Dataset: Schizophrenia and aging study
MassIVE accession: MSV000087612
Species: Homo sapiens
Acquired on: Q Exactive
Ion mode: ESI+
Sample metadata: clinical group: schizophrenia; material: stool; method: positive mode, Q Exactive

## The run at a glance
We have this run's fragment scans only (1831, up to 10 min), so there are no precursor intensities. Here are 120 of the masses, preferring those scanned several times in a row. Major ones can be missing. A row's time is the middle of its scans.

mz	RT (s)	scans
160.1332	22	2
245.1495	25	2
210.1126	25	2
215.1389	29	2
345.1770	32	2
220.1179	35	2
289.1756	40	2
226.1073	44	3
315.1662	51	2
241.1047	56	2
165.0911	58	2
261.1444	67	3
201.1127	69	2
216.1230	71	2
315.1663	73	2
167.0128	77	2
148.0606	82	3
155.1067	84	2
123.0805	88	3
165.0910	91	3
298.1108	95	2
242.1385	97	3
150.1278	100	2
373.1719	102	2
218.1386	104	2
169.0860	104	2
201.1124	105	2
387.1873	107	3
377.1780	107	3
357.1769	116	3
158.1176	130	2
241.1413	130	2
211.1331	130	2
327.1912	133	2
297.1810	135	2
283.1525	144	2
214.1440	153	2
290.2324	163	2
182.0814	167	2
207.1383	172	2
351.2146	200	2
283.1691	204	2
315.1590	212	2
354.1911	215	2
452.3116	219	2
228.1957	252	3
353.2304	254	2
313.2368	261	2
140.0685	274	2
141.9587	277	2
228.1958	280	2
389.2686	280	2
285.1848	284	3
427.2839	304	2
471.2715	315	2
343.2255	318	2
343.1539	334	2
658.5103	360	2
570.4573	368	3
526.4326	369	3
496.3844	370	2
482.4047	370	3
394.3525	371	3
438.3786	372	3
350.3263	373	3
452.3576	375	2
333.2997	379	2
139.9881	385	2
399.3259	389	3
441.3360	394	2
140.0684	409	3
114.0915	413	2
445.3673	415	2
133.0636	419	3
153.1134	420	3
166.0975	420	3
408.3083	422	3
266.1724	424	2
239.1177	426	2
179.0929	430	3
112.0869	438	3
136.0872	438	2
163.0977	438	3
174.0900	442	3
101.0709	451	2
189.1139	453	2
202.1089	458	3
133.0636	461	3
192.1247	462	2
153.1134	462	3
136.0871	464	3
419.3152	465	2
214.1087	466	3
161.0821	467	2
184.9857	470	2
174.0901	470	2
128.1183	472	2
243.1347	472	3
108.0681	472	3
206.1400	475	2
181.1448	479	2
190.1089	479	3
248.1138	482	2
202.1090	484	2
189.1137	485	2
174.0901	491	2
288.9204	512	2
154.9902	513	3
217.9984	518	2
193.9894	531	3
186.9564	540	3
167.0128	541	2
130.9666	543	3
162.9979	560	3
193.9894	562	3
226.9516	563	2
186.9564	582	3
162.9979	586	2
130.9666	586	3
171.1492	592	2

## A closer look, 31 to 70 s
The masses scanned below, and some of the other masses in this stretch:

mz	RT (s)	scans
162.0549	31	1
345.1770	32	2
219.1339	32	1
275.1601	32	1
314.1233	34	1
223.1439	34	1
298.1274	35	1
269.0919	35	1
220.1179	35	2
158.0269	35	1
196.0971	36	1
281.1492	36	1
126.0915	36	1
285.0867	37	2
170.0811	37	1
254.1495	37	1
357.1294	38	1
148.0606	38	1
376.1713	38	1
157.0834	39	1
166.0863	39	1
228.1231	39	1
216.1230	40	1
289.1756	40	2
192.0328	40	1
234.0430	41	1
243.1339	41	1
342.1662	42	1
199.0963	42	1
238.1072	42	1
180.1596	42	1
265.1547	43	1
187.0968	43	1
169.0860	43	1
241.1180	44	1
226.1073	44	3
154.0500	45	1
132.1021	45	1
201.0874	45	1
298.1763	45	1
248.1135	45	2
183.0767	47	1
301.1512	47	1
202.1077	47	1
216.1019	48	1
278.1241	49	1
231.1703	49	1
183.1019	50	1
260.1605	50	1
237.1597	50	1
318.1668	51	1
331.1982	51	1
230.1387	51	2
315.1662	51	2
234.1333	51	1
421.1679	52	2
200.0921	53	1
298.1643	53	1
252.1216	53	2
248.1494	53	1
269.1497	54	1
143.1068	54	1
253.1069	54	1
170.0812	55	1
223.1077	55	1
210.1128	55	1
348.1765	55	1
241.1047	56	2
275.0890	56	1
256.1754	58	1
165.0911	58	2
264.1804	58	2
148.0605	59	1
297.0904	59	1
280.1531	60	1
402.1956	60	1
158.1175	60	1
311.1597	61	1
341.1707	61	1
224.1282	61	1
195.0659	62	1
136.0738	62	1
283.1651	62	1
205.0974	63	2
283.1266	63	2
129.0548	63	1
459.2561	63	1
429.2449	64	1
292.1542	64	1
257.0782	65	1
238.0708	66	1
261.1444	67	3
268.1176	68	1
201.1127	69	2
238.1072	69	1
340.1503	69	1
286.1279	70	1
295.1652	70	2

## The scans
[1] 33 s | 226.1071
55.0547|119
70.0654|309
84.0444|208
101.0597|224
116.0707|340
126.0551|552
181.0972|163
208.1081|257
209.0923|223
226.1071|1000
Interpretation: Likely formula C11H15NO4 ([M+H]+, ion C11H16NO4+). A better scan would help confirm this.
Annotated peaks: m/z 55.0547 C4H7+; m/z 70.0654 C4H8N+; m/z 84.0444 C4H6NO+; m/z 101.0597 C5H9O2+; m/z 116.0707 C5H10NO2+; m/z 126.0551 C6H8NO2+; m/z 226.1071 C11H16NO4+ precursor

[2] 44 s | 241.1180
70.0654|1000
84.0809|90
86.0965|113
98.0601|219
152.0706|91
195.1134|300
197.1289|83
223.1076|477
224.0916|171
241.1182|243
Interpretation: Likely formula C11H16N2O4 ([M+H]+, ion C11H17N2O4+).
Annotated peaks: m/z 70.0654 C4H8N+; m/z 84.0809 C5H10N+; m/z 86.0965 C5H12N+; m/z 98.0601 C5H8NO+; m/z 152.0706 C8H10NO2+ loss of C3H7NO2; m/z 195.1134 C10H15N2O2+ loss of CH2O2; m/z 197.1289 C10H17N2O2+ loss of CO2; m/z 223.1076 C11H15N2O3+ loss of H2O; m/z 224.0916 C11H14NO4+ loss of NH3; m/z 241.1182 C11H17N2O4+ precursor

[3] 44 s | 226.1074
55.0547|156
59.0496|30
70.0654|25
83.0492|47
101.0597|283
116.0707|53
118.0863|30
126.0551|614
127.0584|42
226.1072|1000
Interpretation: Ion formula C11H16NO4+; adduct and structure open.
Annotated peaks: m/z 55.0547 C4H7+; m/z 59.0496 C3H7O+; m/z 70.0654 C4H8N+; m/z 83.0492 C5H7O+; m/z 101.0597 C5H9O2+; m/z 116.0707 C5H10NO2+; m/z 118.0863 C5H12NO2+; m/z 126.0551 C6H8NO2+; m/z 226.1072 C11H16NO4+ precursor

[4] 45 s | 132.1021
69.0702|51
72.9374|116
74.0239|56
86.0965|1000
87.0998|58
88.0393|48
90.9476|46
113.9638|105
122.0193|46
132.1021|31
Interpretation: Likely formula C6H13NO2 ([M+H]+, ion C6H14NO2+).
Annotated peaks: m/z 69.0702 C5H9+ loss of CH5NO2; m/z 74.0239 C2H4NO2+ loss of C4H10; m/z 86.0965 C5H12N+ loss of CH2O2; m/z 88.0393 C3H6NO2+ loss of C3H8; m/z 132.1021 C6H14NO2+ precursor
Chance of each structure for C6H13NO2 [M+H]+: Leucine, CC(C)CC(N)C(=O)O: 29%; Isoleucine, CCC(C)C(N)C(=O)O: 12%; Norleucine, CCCCC(N)C(=O)O: 5%; not listed: 54%

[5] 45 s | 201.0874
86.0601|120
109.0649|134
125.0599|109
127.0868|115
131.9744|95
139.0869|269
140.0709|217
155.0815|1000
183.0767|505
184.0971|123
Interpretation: Likely formula C8H12N2O4 ([M+H]+, ion C8H13N2O4+).
Annotated peaks: m/z 86.0601 C4H8NO+; m/z 109.0649 C7H9O+ loss of CH4N2O3; m/z 125.0599 C7H9O2+ loss of CH4N2O2; m/z 127.0868 C6H11N2O+ loss of C2H2O3; m/z 139.0869 C7H11N2O+ loss of CH2O3; m/z 140.0709 C7H10NO2+ loss of CH3NO2; m/z 155.0815 C7H11N2O2+ loss of CH2O2; m/z 183.0767 C8H11N2O3+ loss of H2O

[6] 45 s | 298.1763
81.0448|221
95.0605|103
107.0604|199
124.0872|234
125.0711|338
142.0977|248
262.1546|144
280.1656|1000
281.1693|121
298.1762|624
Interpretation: Likely formula C14H23N3O4 ([M+H]+, ion C14H24N3O4+).
Annotated peaks: m/z 81.0448 C4H5N2+; m/z 95.0605 C5H7N2+; m/z 107.0604 C6H7N2+; m/z 124.0872 C6H10N3+; m/z 125.0711 C6H9N2O+; m/z 142.0977 C6H12N3O+; m/z 262.1546 C14H20N3O2+ loss of 2 H2O; m/z 280.1656 C14H22N3O3+ loss of H2O; m/z 298.1762 C14H24N3O4+ precursor
Chance of each structure for C14H23N3O4 [M+H]+: O=C(O)CCCCCCC(=O)NC(CO)Cc1cnc[nH]1 (in silico): 20%; not listed: 80%

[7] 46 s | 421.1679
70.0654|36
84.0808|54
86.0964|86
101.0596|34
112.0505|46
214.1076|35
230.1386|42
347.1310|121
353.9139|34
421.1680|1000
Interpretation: By mass alone: 112.0505 C4H6N3O+, 101.0596 C5H9O2+, 86.0964 C5H12N+, 84.0808 C5H10N+, 70.0654 C4H8N+. Often a marker: 86.0964 (leucine or isoleucine immonium), 84.0808 (lysine or pipecolate immonium), 70.0654 (proline immonium); isomers are possible. No formula scored well. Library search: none.

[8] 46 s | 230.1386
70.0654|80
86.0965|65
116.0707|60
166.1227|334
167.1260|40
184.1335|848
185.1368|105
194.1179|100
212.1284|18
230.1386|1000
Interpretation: Ion formula C11H20NO4+; adduct and structure open.
Annotated peaks: m/z 70.0654 C4H8N+; m/z 86.0965 C5H12N+; m/z 116.0707 C5H10NO2+; m/z 166.1227 C10H16NO+ loss of CH2O2 + H2O; m/z 184.1335 C10H18NO2+ loss of CH2O2; m/z 194.1179 C11H16NO2+ loss of 2 H2O; m/z 230.1386 C11H20NO4+ precursor

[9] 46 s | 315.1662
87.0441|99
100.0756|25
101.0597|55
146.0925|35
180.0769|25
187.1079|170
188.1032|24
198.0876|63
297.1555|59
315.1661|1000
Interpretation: Likely formula C13H22N4O5 ([M+H]+, ion C13H23N4O5+).
Annotated peaks: m/z 87.0441 C4H7O2+; m/z 100.0756 C5H10NO+; m/z 101.0597 C5H9O2+; m/z 146.0925 C5H12N3O2+; m/z 180.0769 C8H10N3O2+; m/z 187.1079 C8H15N2O3+; m/z 188.1032 C7H14N3O3+; m/z 198.0876 C8H12N3O3+; m/z 297.1555 C13H21N4O4+ loss of H2O; m/z 315.1661 C13H23N4O5+ precursor

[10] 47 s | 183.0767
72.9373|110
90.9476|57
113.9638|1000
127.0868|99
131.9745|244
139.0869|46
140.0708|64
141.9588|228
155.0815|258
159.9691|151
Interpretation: Elutes with scan 5, and together they fit one molecule, C8H12N2O4, as [M+H]+ there and [M+H-H2O]+ here. So this ion is probably C8H11N2O3+.

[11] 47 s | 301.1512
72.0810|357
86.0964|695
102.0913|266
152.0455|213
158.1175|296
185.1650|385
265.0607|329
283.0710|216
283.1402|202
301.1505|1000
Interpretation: Precursor loses H2O to 283.1402. By mass alone: 158.1175 C8H16NO2+, 152.0455 C6H6N3O2+, 102.0913 C5H12NO+, 86.0964 C5H12N+, 72.0810 C4H10N+. Formula candidates: C12H21N4O5+ 0.28. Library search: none.

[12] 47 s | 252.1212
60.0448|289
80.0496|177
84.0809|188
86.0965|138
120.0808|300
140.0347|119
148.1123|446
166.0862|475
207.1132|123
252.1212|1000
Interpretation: By mass alone: 120.0808 C8H10N+, 86.0965 C5H12N+, 84.0809 C5H10N+, 80.0496 C5H6N+, 60.0448 C2H6NO+. Often a marker: 120.0808 (phenylalanine immonium), 86.0965 (leucine or isoleucine immonium), 84.0809 (lysine or pipecolate immonium); isomers are possible. No formula scored well. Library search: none.

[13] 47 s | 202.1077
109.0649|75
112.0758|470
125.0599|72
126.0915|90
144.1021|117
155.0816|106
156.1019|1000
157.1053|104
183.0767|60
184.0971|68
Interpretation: Ion formula C9H16NO4+; adduct and structure open. Class: Carboxylic acids and derivatives.
Annotated peaks: m/z 109.0649 C7H9O+ loss of C2H7NO3; m/z 112.0758 C6H10NO+ loss of C3H6O3; m/z 125.0599 C7H9O2+ loss of C2H7NO2; m/z 126.0915 C7H12NO+ loss of C2H4O3; m/z 144.1021 C7H14NO2+ loss of C2H2O2; m/z 156.1019 C8H14NO2+ loss of CH2O2; m/z 184.0971 C9H14NO3+ loss of H2O

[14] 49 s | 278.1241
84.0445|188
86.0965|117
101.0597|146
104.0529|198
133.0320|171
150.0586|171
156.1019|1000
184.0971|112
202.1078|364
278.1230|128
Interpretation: Likely formula C11H19NO7 ([M+H]+, ion C11H20NO7+).
Annotated peaks: m/z 84.0445 C4H6NO+; m/z 86.0965 C5H12N+; m/z 101.0597 C5H9O2+; m/z 156.1019 C8H14NO2+; m/z 184.0971 C9H14NO3+ loss of C2H6O4; m/z 202.1078 C9H16NO4+ loss of C2H4O3; m/z 278.1230 C11H20NO7+ precursor

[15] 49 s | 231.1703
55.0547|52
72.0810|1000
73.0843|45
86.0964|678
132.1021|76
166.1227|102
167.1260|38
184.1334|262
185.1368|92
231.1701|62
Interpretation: Formula C11H22N2O3, ion [M+H]+. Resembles ValylIsoleucine (CCC(C)C(NC(=O)C(N)C(C)C)C(=O)O) but not peak for peak; possibly an isomer.
Annotated peaks: m/z 55.0547 C4H7+; m/z 72.0810 C4H10N+; m/z 86.0964 C5H12N+; m/z 132.1021 C6H14NO2+ loss of C5H9NO; m/z 231.1701 C11H23N2O3+ precursor

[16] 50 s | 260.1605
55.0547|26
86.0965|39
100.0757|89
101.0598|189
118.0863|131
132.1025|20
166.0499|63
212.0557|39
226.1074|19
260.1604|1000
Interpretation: Ion formula C11H22N3O4+; adduct and structure open.
Annotated peaks: m/z 55.0547 C4H7+; m/z 86.0965 C5H12N+; m/z 100.0757 C5H10NO+; m/z 101.0598 C5H9O2+; m/z 118.0863 C5H12NO2+; m/z 132.1025 C6H14NO2+; m/z 260.1604 C11H22N3O4+ precursor

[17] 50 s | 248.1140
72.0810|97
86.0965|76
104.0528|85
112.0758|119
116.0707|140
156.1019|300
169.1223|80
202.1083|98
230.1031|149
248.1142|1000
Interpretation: C11H14N5O2+ fits the precursor's mass; [M+H]+ of C11H13N5O2. Structure not assigned.
Annotated peaks: m/z 72.0810 C4H10N+; m/z 112.0758 C6H10NO+; m/z 116.0707 C5H10NO2+; m/z 202.1083 C10H12N5+ loss of CH2O2; m/z 230.1031 C11H12N5O+ loss of H2O; m/z 248.1142 C11H14N5O2+ precursor

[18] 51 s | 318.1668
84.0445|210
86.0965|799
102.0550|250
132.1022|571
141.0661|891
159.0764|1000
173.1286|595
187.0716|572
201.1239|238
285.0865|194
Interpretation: Likely formula C13H23N3O6 ([M+H]+, ion C13H24N3O6+).
Annotated peaks: m/z 84.0445 C4H6NO+; m/z 86.0965 C5H12N+; m/z 102.0550 C4H8NO2+; m/z 132.1022 C6H14NO2+; m/z 141.0661 C6H9N2O2+; m/z 159.0764 C6H11N2O3+; m/z 173.1286 C8H17N2O2+; m/z 187.0716 C7H11N2O4+; m/z 201.1239 C9H17N2O3+

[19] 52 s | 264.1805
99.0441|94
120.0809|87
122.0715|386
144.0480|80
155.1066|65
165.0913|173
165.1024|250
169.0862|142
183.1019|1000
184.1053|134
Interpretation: Tentative composition C12H26NO5+.
Annotated peaks: m/z 99.0441 C5H7O2+; m/z 120.0809 C8H10N+; m/z 155.1066 C9H15O2+; m/z 165.0913 C10H13O2+; m/z 169.0862 C9H13O3+; m/z 183.1019 C10H15O3+

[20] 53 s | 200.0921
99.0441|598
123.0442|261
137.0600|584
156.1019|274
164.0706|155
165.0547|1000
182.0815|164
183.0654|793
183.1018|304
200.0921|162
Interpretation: Ion formula C9H14NO4+; adduct and structure open.
Annotated peaks: m/z 99.0441 C5H7O2+; m/z 123.0442 C7H7O2+ loss of C2H7NO2; m/z 137.0600 C8H9O2+ loss of CH5NO2; m/z 156.1019 C8H14NO2+ loss of CO2; m/z 164.0706 C9H10NO2+ loss of 2 H2O; m/z 165.0547 C9H9O3+ loss of H2O + NH3; m/z 182.0815 C9H12NO3+ loss of H2O; m/z 183.0654 C9H11O4+ loss of NH3; m/z 200.0921 C9H14NO4+ precursor

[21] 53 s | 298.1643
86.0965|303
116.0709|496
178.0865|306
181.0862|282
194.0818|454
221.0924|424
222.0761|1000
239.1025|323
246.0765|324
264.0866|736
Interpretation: By mass alone: 116.0709 C5H10NO2+, 86.0965 C5H12N+. Often a marker: 86.0965 (leucine or isoleucine immonium); isomers are possible. No formula scored well. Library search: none.

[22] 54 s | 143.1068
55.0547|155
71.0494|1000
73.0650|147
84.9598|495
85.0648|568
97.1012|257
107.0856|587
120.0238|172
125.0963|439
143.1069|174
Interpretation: Likely formula C8H14O2 ([M+H]+, ion C8H15O2+).
Annotated peaks: m/z 55.0547 C4H7+ loss of C4H8O2; m/z 71.0494 C4H7O+ loss of C4H8O; m/z 73.0650 C4H9O+ loss of C4H6O; m/z 85.0648 C5H9O+ loss of C3H6O; m/z 97.1012 C7H13+ loss of CH2O2; m/z 107.0856 C8H11+ loss of 2 H2O; m/z 125.0963 C8H13O+ loss of H2O; m/z 143.1069 C8H15O2+ precursor

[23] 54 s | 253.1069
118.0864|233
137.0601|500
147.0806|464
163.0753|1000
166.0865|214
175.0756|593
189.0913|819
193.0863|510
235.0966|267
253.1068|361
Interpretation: Formula only (level 4): ion C13H17O5+; adduct uncertain.
Annotated peaks: m/z 137.0601 C8H9O2+; m/z 147.0806 C10H11O+; m/z 163.0753 C10H11O2+ loss of C3H6O3; m/z 175.0756 C11H11O2+ loss of C2H6O3; m/z 189.0913 C12H13O2+ loss of CH2O2 + H2O; m/z 193.0863 C11H13O3+ loss of C2H4O2; m/z 235.0966 C13H15O4+ loss of H2O; m/z 253.1068 C13H17O5+ precursor

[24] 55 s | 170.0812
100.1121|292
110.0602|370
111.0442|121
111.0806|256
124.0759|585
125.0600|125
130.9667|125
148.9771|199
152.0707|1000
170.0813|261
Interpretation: Ion formula C8H12NO3+; adduct and structure open.
Annotated peaks: m/z 110.0602 C6H8NO+ loss of C2H4O2; m/z 111.0442 C6H7O2+ loss of C2H5NO; m/z 111.0806 C7H11O+ loss of CHNO2; m/z 124.0759 C7H10NO+ loss of CH2O2; m/z 125.0600 C7H9O2+ loss of CH3NO; m/z 152.0707 C8H10NO2+ loss of H2O; m/z 170.0813 C8H12NO3+ precursor

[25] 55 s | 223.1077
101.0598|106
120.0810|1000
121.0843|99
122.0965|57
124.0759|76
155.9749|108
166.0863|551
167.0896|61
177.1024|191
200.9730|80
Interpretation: Tentative: Glycyl-L-phenylalanine (C11H14N2O3, [M+H]+), NCC(=O)NC(Cc1ccccc1)C(=O)O, or a close isomer.
Annotated peaks: m/z 101.0598 C5H9O2+; m/z 120.0810 C8H10N+; m/z 122.0965 C8H12N+; m/z 166.0863 C9H12NO2+ loss of C2H3NO; m/z 177.1024 C10H13N2O+ loss of CH2O2

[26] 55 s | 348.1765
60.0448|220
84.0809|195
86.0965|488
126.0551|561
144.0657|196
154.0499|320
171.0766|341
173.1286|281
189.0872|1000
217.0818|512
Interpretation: Likely formula C14H25N3O7 ([M+H]+, ion C14H26N3O7+).
Annotated peaks: m/z 60.0448 C2H6NO+; m/z 84.0809 C5H10N+; m/z 86.0965 C5H12N+; m/z 126.0551 C6H8NO2+; m/z 144.0657 C6H10NO3+; m/z 154.0499 C7H8NO3+; m/z 171.0766 C7H11N2O3+; m/z 173.1286 C8H17N2O2+; m/z 189.0872 C7H13N2O4+; m/z 217.0818 C8H13N2O5+
Chance of each structure for C14H25N3O7 [M+H]+: Ser-Glu-Leu, CC(C)CC(NC(=O)C(CCC(=O)O)NC(=O)C(N)CO)C(=O)O: 24%; Ser-Glu-Ile, CCC(C)C(NC(=O)C(CCC(=O)O)NC(=O)C(N)CO)C(=O)O: 7%; not listed: 69%

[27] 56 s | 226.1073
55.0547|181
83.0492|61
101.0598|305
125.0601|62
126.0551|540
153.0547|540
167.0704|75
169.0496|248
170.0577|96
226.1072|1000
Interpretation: Likely formula C11H15NO4 ([M+H]+, ion C11H16NO4+).
Annotated peaks: m/z 55.0547 C4H7+; m/z 83.0492 C5H7O+; m/z 101.0598 C5H9O2+; m/z 125.0601 C7H9O2+; m/z 126.0551 C6H8NO2+; m/z 153.0547 C8H9O3+ loss of C3H7NO; m/z 167.0704 C9H11O3+ loss of C2H5NO; m/z 169.0496 C8H9O4+ loss of C3H7N; m/z 170.0577 C8H10O4+•; m/z 226.1072 C11H16NO4+ precursor

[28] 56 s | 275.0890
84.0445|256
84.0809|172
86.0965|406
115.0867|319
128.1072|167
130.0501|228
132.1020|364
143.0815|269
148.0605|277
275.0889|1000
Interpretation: By mass alone: 148.0605 C5H10NO4+, 143.0815 C6H11N2O2+, 132.1020 C6H14NO2+, 130.0501 C5H8NO3+, 128.1072 C7H14NO+, 115.0867 C5H11N2O+, 86.0965 C5H12N+, 84.0809 C5H10N+, 84.0445 C4H6NO+. Often a marker: 86.0965 (leucine or isoleucine immonium), 84.0809 (lysine or pipecolate immonium), 84.0445 (glutamate or glutamine fragment); isomers are possible. No formula scored well. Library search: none.

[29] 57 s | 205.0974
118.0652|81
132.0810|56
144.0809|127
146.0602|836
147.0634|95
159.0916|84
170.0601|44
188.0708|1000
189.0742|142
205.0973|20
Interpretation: C11H12N2O2, seen as [M+H]+. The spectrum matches Tryptophan, NC(Cc1c[nH]c2ccccc12)C(=O)O (MSI level 2). Alternative with the same formula: O=C(O)CNCc1c[nH]c2ccccc12.
Annotated peaks: m/z 118.0652 C8H8N+ loss of C3H5NO2; m/z 132.0810 C9H10N+ loss of C2H3NO2; m/z 144.0809 C10H10N+ loss of CH3NO2; m/z 146.0602 C9H8NO+ loss of C2H5NO; m/z 159.0916 C10H11N2+ loss of CH2O2; m/z 170.0601 C11H8NO+ loss of H2O + NH3; m/z 188.0708 C11H10NO2+ loss of NH3; m/z 205.0973 C11H13N2O2+ precursor

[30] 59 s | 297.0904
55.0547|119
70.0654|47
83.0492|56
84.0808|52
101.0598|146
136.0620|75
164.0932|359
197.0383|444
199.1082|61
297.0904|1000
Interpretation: By mass alone: 136.0620 C5H6N5+, 101.0598 C5H9O2+, 84.0808 C5H10N+, 83.0492 C5H7O+, 70.0654 C4H8N+, 55.0547 C4H7+. Often a marker: 136.0620 (protonated adenine); isomers are possible. No formula scored well. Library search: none.

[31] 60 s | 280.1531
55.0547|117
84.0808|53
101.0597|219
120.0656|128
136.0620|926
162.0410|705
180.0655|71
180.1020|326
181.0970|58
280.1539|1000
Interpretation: By mass alone: 162.0410 C6H4N5O+, 136.0620 C5H6N5+, 120.0656 C4H10NO3+, 101.0597 C5H9O2+, 84.0808 C5H10N+, 55.0547 C4H7+. Often a marker: 136.0620 (protonated adenine); isomers are possible. No formula scored well. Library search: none.

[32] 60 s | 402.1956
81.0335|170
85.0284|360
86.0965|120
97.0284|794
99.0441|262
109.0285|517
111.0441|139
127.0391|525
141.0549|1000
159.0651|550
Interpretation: Likely formula C15H28O11 ([M+NH4]+, ion C15H32NO11+).
Annotated peaks: m/z 81.0335 C5H5O+; m/z 85.0284 C4H5O2+; m/z 97.0284 C5H5O2+; m/z 99.0441 C5H7O2+; m/z 109.0285 C6H5O2+; m/z 111.0441 C6H7O2+; m/z 127.0391 C6H7O3+; m/z 141.0549 C7H9O3+; m/z 159.0651 C7H11O4+

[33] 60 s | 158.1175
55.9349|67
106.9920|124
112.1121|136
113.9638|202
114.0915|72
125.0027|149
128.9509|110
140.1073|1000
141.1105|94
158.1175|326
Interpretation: Ion formula C8H16NO2+; adduct and structure open.
Annotated peaks: m/z 112.1121 C7H14N+ loss of CH2O2; m/z 114.0915 C6H12NO+ loss of C2H4O; m/z 140.1073 C8H14NO+ loss of H2O; m/z 158.1175 C8H16NO2+ precursor

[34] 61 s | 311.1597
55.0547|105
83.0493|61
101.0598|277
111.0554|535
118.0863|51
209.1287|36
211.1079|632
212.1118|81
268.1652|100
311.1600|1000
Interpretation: Tentative composition C15H23N2O5+. This ion alone may not settle the call.
Annotated peaks: m/z 55.0547 C4H7+; m/z 83.0493 C5H7O+; m/z 101.0598 C5H9O2+; m/z 111.0554 C5H7N2O+; m/z 118.0863 C5H12NO2+; m/z 209.1287 C11H17N2O2+; m/z 211.1079 C10H15N2O3+; m/z 311.1600 C15H23N2O5+ precursor

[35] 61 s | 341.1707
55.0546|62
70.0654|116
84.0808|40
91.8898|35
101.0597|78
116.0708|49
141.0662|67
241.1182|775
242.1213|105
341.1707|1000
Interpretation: Tentative composition C16H25N2O6+. This ion alone may not settle the call.
Annotated peaks: m/z 55.0546 C4H7+; m/z 70.0654 C4H8N+; m/z 84.0808 C5H10N+; m/z 101.0597 C5H9O2+; m/z 116.0708 C5H10NO2+; m/z 141.0662 C6H9N2O2+; m/z 241.1182 C11H17N2O4+; m/z 341.1707 C16H25N2O6+ precursor

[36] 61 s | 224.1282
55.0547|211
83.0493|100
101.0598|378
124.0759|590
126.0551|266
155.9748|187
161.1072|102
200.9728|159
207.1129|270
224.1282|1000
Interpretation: Ion formula C12H18NO3+; adduct and structure open.
Annotated peaks: m/z 55.0547 C4H7+; m/z 83.0493 C5H7O+; m/z 101.0598 C5H9O2+; m/z 124.0759 C7H10NO+; m/z 126.0551 C6H8NO2+ loss of C6H10O; m/z 224.1282 C12H18NO3+ precursor

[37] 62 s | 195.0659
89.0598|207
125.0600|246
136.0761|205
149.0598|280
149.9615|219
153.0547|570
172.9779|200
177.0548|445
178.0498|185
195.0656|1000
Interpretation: Precursor loses H2O to 177.0548, C2H2O to 153.0547, CH2O2 to 149.0598. By mass alone: 153.0547 C8H9O3+, 125.0600 C7H9O2+, 89.0598 C4H9O2+. Often a marker: 89.0598 (polyethylene glycol unit); isomers are possible. No formula scored well. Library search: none.

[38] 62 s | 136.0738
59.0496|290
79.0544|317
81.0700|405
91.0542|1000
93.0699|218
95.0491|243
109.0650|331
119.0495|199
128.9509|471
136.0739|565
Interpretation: By mass alone: 95.0491 C6H7O+, 93.0699 C7H9+, 91.0542 C7H7+, 81.0700 C6H9+, 59.0496 C3H7O+. Often a marker: 91.0542 (benzyl or tropylium); isomers are possible. No formula scored well. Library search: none.

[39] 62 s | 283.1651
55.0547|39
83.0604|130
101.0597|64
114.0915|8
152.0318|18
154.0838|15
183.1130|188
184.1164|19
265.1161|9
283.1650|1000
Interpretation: Tentative composition C14H23N2O4+.
Annotated peaks: m/z 55.0547 C4H7+; m/z 83.0604 C4H7N2+; m/z 101.0597 C5H9O2+; m/z 114.0915 C6H12NO+; m/z 183.1130 C9H15N2O2+; m/z 283.1650 C14H23N2O4+ precursor
Chance of each structure for C14H23N2O4 [M]+: Cc1n(CCCCC(=O)O)cc[n+]1CCCCC(=O)O (in silico): 16%; not listed: 84%

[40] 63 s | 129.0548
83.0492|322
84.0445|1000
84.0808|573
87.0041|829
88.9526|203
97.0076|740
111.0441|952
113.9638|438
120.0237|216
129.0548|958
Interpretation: Precursor loses H2O to 111.0441, CH2O2 to 83.0492. By mass alone: 111.0441 C6H7O2+, 84.0445 C4H6NO+, 83.0492 C5H7O+. Often a marker: 84.0445 (glutamate or glutamine fragment); isomers are possible. No formula scored well. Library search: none.

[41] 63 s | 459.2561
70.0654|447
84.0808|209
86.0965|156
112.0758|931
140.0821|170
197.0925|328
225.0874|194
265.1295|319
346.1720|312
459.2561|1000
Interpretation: Likely formula C19H34N6O7 ([M+H]+, ion C19H35N6O7+).
Annotated peaks: m/z 70.0654 C4H8N+; m/z 84.0808 C5H10N+; m/z 86.0965 C5H12N+; m/z 112.0758 C6H10NO+; m/z 140.0821 C6H10N3O+; m/z 197.0925 C9H13N2O3+; m/z 225.0874 C10H13N2O4+; m/z 265.1295 C12H17N4O3+; m/z 346.1720 C13H24N5O6+; m/z 459.2561 C19H35N6O7+ precursor

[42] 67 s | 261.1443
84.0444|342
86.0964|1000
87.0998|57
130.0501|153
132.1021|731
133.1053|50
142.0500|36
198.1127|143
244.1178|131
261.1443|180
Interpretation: [M+H]+ of gamma-Glutamylleucine (C11H20N2O5); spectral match. O=C(O)C(CC(C)C)N=C(O)CCC(N)C(=O)O Stereochemistry is not determined.
Annotated peaks: m/z 84.0444 C4H6NO+; m/z 86.0964 C5H12N+; m/z 130.0501 C5H8NO3+; m/z 132.1021 C6H14NO2+; m/z 142.0500 C6H8NO3+; m/z 198.1127 C10H16NO3+ loss of CH5NO2; m/z 244.1178 C11H18NO5+ loss of NH3; m/z 261.1443 C11H21N2O5+ precursor

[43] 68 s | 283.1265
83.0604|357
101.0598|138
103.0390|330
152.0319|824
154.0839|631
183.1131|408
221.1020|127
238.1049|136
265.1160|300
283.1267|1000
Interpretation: Comes out with scan 42, and the two masses fit one molecule, C11H20N2O5, as [M+H]+ there and [M+Na]+ here. Tentatively gamma-Glutamylleucine, CC(C)CC(NC(=O)CCC(N)C(=O)O)C(=O)O or a related isomer (C11H20N2O5, [M+Na]+). Class: Carboxylic acids and derivatives. This ion alone may not settle the call.
Annotated peaks: m/z 83.0604 C4H7N2+; m/z 101.0598 C5H9O2+; m/z 103.0390 C4H7O3+; m/z 152.0319 C5H7NNaO3+; m/z 154.0839 C6H13NNaO2+; m/z 183.1131 C9H15N2O2+; m/z 238.1049 C10H17NNaO4+ loss of CH3NO; m/z 265.1160 C11H18N2NaO4+ loss of H2O; m/z 283.1267 C11H20N2NaO5+ precursor

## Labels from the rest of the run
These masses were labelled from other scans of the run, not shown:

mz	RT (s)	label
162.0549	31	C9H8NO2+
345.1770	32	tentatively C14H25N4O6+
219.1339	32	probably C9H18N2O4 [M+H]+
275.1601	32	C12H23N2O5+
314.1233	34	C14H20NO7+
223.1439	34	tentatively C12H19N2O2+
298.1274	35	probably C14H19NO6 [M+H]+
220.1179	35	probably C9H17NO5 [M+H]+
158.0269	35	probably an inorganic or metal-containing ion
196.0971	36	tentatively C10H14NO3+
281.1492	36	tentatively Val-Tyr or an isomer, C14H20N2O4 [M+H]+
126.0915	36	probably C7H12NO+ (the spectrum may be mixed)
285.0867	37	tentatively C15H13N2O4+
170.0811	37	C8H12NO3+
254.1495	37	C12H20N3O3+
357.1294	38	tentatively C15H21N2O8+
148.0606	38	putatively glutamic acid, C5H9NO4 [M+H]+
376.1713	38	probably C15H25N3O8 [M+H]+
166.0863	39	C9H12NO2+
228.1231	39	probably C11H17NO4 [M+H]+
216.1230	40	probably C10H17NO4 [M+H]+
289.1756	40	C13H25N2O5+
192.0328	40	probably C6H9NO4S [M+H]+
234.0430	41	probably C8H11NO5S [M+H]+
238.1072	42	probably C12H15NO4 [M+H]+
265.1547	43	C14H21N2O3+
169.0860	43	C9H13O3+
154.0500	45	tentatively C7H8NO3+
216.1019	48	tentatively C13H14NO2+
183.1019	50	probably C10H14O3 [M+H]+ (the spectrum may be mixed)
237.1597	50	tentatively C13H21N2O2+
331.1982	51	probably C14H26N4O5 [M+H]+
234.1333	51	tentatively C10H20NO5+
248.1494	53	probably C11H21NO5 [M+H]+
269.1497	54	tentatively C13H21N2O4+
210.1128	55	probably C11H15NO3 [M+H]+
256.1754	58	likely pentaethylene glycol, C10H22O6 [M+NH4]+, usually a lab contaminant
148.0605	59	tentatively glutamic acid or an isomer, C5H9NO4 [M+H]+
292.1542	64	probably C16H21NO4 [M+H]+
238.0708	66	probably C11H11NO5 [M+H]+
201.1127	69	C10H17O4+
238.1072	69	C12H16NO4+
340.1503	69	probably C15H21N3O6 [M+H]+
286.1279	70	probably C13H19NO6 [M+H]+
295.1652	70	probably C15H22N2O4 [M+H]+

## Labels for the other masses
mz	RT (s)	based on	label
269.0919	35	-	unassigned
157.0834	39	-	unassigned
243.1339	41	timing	probably [M+NH4]+ of the molecule that gives 226.1073 (C11H15NO4)
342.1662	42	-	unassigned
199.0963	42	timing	probably [M+H-NH3]+ of the molecule that gives 216.1230 (C10H17NO4)
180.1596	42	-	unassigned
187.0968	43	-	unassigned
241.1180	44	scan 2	probably C11H16N2O4 [M+H]+
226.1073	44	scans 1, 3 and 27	probably C11H15NO4 [M+H]+
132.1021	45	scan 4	probably C6H13NO2 [M+H]+
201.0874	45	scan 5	probably C8H12N2O4 [M+H]+
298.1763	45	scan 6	probably C14H23N3O4 [M+H]+
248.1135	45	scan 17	probably C11H13N5O2 [M+H]+
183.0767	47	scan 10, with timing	probably [M+H-H2O]+ of the molecule that gives 201.0874 (C8H12N2O4)
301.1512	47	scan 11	unassigned
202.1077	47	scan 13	C9H16NO4+
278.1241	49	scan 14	probably C11H19NO7 [M+H]+
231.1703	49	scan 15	tentatively ValylIsoleucine or an isomer, C11H22N2O3 [M+H]+
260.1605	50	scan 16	C11H22N3O4+
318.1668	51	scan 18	probably C13H23N3O6 [M+H]+
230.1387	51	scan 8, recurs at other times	C11H20NO4+ (perhaps background, or a peak's tail)
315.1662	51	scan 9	probably C13H22N4O5 [M+H]+
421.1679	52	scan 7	unassigned
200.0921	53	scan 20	C9H14NO4+
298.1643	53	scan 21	unassigned
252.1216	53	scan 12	unassigned
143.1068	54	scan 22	probably C8H14O2 [M+H]+
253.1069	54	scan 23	C13H17O5+
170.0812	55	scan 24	C8H12NO3+
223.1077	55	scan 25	tentatively Glycyl-L-phenylalanine or an isomer, C11H14N2O3 [M+H]+
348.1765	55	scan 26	probably C14H25N3O7 [M+H]+
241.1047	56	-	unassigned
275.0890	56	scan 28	unassigned
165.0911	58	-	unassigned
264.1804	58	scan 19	tentatively C12H26NO5+
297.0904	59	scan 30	unassigned
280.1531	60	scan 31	unassigned
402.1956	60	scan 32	probably C15H28O11 [M+NH4]+
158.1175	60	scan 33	C8H16NO2+
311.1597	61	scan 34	tentatively C15H23N2O5+
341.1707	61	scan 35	tentatively C16H25N2O6+
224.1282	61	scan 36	C12H18NO3+
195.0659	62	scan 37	unassigned
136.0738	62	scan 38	unassigned
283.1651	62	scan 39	tentatively C14H23N2O4+
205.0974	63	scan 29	putatively Tryptophan or an isomer, C11H12N2O2 [M+H]+
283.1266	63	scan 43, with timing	probably [M+Na]+ of the molecule that gives 261.1444 (putatively gamma-Glutamylleucine or an isomer)
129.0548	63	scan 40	unassigned
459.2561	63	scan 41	probably C19H34N6O7 [M+H]+
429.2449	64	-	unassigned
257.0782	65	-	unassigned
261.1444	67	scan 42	putatively gamma-Glutamylleucine or an isomer, C11H20N2O5 [M+H]+
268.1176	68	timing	probably [M+H-H2O]+ of the molecule that gives 286.1279 (C13H19NO6)

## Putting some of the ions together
- At 40 s, 2 masses probably come from one molecule, C10H17NO4: 216.1230 [M+H]+ and 199.0963 [M+H-NH3]+.
- At 44 s, 2 masses probably come from one molecule, C11H15NO4: 226.1073 [M+H]+ and 243.1339 [M+NH4]+.
- At 45 s, 2 masses probably come from one molecule, C8H12N2O4: 201.0874 [M+H]+ and 183.0767 [M+H-H2O]+.
- At 67 s, 2 masses probably come from one molecule, putatively gamma-Glutamylleucine or an isomer (C11H20N2O5): 261.1444 [M+H]+ and 283.1266 [M+Na]+.
- At 70 s, 2 masses probably come from one molecule, C13H19NO6: 286.1279 [M+H]+ and 268.1176 [M+H-H2O]+.